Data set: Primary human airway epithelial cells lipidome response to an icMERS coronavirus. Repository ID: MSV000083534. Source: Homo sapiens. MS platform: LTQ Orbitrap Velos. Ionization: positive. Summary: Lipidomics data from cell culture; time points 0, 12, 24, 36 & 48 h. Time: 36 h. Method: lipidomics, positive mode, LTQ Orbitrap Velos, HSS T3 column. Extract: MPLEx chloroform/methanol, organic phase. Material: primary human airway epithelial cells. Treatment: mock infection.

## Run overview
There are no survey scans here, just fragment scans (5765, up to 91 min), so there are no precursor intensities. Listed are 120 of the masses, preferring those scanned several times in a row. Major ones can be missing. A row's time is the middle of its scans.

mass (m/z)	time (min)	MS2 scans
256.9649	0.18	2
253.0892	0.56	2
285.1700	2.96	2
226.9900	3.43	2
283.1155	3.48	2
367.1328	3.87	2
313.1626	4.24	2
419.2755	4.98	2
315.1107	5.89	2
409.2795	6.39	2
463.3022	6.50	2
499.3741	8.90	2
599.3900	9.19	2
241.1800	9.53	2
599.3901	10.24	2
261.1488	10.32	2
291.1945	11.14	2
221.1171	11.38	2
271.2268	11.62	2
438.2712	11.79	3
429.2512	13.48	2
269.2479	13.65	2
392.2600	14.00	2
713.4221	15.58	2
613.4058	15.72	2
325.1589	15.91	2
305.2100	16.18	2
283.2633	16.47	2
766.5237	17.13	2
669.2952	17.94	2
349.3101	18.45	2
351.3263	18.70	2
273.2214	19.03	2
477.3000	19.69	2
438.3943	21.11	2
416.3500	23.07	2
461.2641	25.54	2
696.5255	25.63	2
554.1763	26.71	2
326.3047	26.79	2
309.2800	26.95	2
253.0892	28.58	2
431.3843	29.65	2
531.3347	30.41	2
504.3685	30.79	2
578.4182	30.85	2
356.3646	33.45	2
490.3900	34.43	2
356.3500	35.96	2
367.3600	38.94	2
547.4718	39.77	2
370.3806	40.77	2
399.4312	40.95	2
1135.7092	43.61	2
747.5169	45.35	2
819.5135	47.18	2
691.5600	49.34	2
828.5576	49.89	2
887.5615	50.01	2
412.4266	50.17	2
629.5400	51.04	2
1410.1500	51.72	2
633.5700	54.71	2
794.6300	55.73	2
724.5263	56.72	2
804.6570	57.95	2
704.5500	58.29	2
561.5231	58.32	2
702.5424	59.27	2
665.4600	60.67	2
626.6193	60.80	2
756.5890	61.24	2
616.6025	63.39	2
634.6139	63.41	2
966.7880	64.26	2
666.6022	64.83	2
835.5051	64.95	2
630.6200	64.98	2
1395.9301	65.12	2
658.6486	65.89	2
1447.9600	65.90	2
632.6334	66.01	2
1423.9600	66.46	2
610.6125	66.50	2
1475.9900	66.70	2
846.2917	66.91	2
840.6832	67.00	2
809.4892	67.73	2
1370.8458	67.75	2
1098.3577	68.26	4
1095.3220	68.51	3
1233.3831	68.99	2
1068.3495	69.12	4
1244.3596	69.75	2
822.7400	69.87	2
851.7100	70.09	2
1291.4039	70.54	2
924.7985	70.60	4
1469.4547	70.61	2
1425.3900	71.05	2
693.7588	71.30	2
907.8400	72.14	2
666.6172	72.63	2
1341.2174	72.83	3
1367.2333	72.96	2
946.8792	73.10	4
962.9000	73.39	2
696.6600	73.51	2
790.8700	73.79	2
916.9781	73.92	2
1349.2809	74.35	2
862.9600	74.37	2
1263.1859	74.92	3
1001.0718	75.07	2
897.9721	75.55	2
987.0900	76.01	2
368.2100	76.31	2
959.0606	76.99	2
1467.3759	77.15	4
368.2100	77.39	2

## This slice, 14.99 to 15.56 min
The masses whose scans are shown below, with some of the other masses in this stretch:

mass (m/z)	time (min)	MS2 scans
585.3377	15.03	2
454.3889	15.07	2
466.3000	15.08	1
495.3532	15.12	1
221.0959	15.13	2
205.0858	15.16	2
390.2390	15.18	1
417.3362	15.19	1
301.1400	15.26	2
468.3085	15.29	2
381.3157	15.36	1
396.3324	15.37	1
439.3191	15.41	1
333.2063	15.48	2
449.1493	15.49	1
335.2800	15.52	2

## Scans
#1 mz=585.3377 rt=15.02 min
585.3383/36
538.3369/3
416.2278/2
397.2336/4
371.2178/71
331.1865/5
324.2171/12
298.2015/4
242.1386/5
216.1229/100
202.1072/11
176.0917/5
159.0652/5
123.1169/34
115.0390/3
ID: By mass alone: 123.1169 C9H15+. Tentative formulas, best first: C29H49N2O10+ 0.08.

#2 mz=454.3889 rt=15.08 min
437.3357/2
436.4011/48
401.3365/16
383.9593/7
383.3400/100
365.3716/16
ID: Ion formula probably C27H52NO4+. A better scan would help confirm this. Estimated probability 0.60.

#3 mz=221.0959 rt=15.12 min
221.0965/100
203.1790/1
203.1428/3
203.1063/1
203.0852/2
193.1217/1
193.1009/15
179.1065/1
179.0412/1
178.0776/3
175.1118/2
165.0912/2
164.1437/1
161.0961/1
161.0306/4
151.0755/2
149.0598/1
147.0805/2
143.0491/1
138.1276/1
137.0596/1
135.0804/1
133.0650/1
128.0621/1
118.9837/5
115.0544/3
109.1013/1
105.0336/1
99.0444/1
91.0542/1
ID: C16H13O+; most likely C16H12O as [M+H]+. No structure assigned. Estimated probability 0.71.
Peak assignments:
- 221.0965 C16H13O+ (precursor)
- 203.0852 C16H11+ loss of H2O
- 193.1009 C15H13+ loss of CO
- 178.0776 C14H10+•
- 143.0491 C10H7O+ loss of C6H6
- 133.0650 C9H9O+ loss of C7H4
- 115.0544 C9H7+
- 105.0336 C7H5O+

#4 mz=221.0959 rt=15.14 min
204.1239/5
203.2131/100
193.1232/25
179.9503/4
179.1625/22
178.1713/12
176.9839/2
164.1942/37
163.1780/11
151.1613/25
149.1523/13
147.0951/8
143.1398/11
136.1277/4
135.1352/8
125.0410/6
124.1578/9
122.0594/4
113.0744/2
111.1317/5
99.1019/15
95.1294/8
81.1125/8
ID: Ion formula C16H13O+; adduct and structure open. A better scan would help confirm this. Some main peaks are unassigned, so the spectrum may be mixed.

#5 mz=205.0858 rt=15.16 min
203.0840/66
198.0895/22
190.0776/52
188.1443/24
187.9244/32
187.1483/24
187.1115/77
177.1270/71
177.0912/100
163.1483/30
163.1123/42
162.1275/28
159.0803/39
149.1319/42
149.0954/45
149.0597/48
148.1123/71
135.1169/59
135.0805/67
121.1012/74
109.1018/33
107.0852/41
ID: Ion formula probably C12H13O3+.

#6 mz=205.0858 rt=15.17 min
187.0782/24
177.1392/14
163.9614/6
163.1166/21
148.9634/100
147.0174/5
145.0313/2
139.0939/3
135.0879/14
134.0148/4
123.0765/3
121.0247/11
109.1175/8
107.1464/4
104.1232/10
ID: Ion formula probably C12H13O3+. A better scan would help confirm this. Some main peaks are unassigned, so the spectrum may be mixed.

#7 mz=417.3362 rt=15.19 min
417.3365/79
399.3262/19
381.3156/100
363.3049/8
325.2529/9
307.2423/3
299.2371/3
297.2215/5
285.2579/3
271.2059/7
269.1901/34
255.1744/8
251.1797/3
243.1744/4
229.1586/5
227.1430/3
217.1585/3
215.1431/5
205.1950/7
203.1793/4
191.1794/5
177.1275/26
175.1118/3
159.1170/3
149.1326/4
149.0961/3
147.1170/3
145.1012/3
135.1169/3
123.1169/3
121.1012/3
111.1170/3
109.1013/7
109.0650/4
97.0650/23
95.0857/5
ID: Level 3: related to the [M+H]+ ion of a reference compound, CC(CCCC(C)C1CCC2C3C(O)CC4=CC(=O)CCC4(C)C3CCC12C)C(=O)O, with +H2 -O (-13.9793 Da). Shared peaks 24, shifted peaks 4. So [M+H]+ of C27H44O3. Treat the relationship as a lead only.
Peak assignments:
- 417.3365 C27H45O3+ (precursor)
- 399.3262 C27H43O2+ loss of H2O
- 381.3156 C27H41O+ loss of 2 H2O
- 363.3049 C27H39+ loss of 3 H2O
- 271.2059 C19H27O+
- 243.1744 C17H23O+
- 229.1586 C16H21O+
- 215.1431 C15H19O+
- 177.1275 C12H17O+
- 175.1118 C12H15O+
- 159.1170 C12H15+
- 149.1326 C11H17+
- 149.0961 C10H13O+
- 147.1170 C11H15+
- 145.1012 C11H13+
- 135.1169 C10H15+
- 123.1169 C9H15+
- 121.1012 C9H13+
- 109.1013 C8H13+
- 97.0650 C6H9O+
- 95.0857 C7H11+

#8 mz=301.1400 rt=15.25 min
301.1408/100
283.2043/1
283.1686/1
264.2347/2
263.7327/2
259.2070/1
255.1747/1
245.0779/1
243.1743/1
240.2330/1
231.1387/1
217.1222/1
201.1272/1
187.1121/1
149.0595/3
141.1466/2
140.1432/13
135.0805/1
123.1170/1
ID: Ion formula probably C16H22NaO4+. The call may need more than this one scan.

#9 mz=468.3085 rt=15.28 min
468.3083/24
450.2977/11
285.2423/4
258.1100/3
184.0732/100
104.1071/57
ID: [M+H]+ of LPC 14:0, C22H46NO7P (rule-based lipid annotation).
Peak assignments:
- 468.3083 C22H47NO7P+ (precursor)
- 450.2977 C22H45NO6P+ loss of H2O
- 184.0732 C5H15NO4P+
- 104.1071 C5H14NO+

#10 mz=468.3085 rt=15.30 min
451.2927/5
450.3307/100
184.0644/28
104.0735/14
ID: Ion formula C22H47NO7P+; adduct and structure open. A better scan would help confirm this. Some main peaks are unassigned, so the spectrum may be mixed.

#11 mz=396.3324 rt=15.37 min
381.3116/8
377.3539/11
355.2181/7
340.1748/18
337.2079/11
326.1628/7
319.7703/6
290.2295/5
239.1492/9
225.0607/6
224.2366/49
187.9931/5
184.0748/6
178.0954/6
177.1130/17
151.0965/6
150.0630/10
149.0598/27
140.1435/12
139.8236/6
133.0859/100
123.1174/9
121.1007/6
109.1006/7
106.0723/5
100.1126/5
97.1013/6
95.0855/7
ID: C20H46NO6+; most likely C20H42O6 as [M+NH4]+. No structure assigned. Estimated probability 0.89. Class: Organooxygen compounds. A better scan would help confirm this.
Ranked candidates for C20H42O6 [M+NH4]+:
- 2-[2-[2-[2-(2-decoxyethoxy)ethoxy]ethoxy]ethoxy]ethanol, CCCCCCCCCCOCCOCCOCCOCCOCCO, p=0.38
- CCCCCC(C)CCCOCCOCCOCCOCCOCCO, p=0.04
- CCCCCCC(C)CCOCCOCCOCCOCCOCCO, p=0.04
- CC(C)CCCCCCCOCCOCCOCCOCCOCCO, p=0.04
- CCCCCCCC(C)COCCOCCOCCOCCOCCO, p=0.03
- not listed, p=0.47
Peak assignments:
- 239.1492 C10H23O6+
- 177.1130 C8H17O4+
- 151.0965 C6H15O4+
- 133.0859 C6H13O3+
- 123.1174 C9H15+
- 121.1007 C9H13+
- 109.1006 C8H13+
- 97.1013 C7H13+
- 95.0855 C7H11+

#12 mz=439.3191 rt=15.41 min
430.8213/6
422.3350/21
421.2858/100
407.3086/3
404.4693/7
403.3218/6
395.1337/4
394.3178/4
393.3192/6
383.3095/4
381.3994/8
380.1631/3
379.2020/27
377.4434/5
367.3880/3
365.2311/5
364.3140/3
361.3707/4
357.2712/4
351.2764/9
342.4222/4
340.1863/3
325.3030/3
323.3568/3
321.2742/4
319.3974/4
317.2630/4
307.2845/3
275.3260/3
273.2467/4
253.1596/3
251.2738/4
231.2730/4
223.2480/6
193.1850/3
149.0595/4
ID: Ion formula probably C27H44NaO3+. Another ion of the same compound would help confirm this. Some main peaks are unassigned, so the spectrum may be mixed.

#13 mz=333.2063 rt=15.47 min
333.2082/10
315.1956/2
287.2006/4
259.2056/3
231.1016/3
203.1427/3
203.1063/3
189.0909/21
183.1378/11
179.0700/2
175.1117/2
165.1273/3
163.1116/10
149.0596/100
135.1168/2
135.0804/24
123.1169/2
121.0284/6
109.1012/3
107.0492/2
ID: Ion formula C20H29O4+; adduct and structure open. Estimated probability 0.99.
Peak assignments:
- 333.2082 C20H29O4+ (precursor)
- 189.0909 C12H13O2+
- 183.1378 C11H19O2+
- 163.1116 C11H15O+
- 149.0596 C9H9O2+
- 135.0804 C9H11O+
- 121.0284 C7H5O2+

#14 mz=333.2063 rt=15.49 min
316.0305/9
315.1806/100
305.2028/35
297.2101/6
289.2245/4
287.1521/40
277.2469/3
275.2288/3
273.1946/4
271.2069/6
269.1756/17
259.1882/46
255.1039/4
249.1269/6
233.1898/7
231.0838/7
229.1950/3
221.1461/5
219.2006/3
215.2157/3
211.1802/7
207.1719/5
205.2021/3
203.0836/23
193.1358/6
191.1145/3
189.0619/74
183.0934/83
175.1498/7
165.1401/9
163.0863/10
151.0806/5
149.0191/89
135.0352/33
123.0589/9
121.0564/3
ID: Ion formula C20H29O4+; adduct and structure open. A better scan would help confirm this. Some main peaks are unassigned, so the spectrum may be mixed.

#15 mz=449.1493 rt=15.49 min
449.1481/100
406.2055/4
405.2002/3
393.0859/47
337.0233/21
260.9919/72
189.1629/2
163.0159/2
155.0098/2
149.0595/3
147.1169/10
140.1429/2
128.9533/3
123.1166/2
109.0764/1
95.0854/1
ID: Losses from the precursor: C4H8 to 393.0859. By mass alone: 147.1169 C11H15+. Tentative formulas, best first: C20H25N4O6S+ 0.11.

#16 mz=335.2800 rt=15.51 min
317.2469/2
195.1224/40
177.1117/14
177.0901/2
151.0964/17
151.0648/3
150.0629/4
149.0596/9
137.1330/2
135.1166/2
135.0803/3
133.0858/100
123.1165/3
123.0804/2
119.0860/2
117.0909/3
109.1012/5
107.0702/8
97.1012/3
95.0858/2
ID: C18H39O5+; most likely C18H38O5 as [M+H]+. No structure assigned. Estimated probability 0.96. Class: Organooxygen compounds.
Ranked candidates for C18H38O5 [M+H]+:
- 2-[2-[2-(2-decoxyethoxy)ethoxy]ethoxy]ethanol, CCCCCCCCCCOCCOCCOCCOCCO, p=0.43
- not listed, p=0.57
Peak assignments:
- 195.1224 C8H19O5+
- 151.0964 C6H15O4+
- 109.1012 C8H13+
- 107.0702 C4H11O3+

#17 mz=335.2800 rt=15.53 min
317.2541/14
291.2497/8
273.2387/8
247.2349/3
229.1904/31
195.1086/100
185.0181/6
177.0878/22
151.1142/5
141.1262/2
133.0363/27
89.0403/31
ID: Ion formula C18H39O5+; adduct and structure open. A better scan would help confirm this. Some main peaks are unassigned, so the spectrum may be mixed.

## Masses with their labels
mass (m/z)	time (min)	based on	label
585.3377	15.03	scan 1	unlabelled
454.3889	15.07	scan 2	tentatively C27H52NO4+
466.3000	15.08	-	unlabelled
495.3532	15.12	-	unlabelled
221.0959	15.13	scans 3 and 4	probably C16H12O [M+H]+
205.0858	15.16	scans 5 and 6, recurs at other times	tentatively C12H13O3+ (perhaps background, or a peak's tail)
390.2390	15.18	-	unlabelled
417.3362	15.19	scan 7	probably C27H44O3 [M+H]+
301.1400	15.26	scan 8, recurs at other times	tentatively C16H22NaO4+ (perhaps background, or a peak's tail)
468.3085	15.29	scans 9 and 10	LPC 14:0, C22H46NO7P [M+H]+
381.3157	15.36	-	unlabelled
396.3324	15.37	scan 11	probably C20H42O6 [M+NH4]+
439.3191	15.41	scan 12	tentatively C27H44NaO3+ (the spectrum may be mixed)
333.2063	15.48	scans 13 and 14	C20H29O4+
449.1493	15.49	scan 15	unlabelled
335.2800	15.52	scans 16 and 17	probably C18H38O5 [M+H]+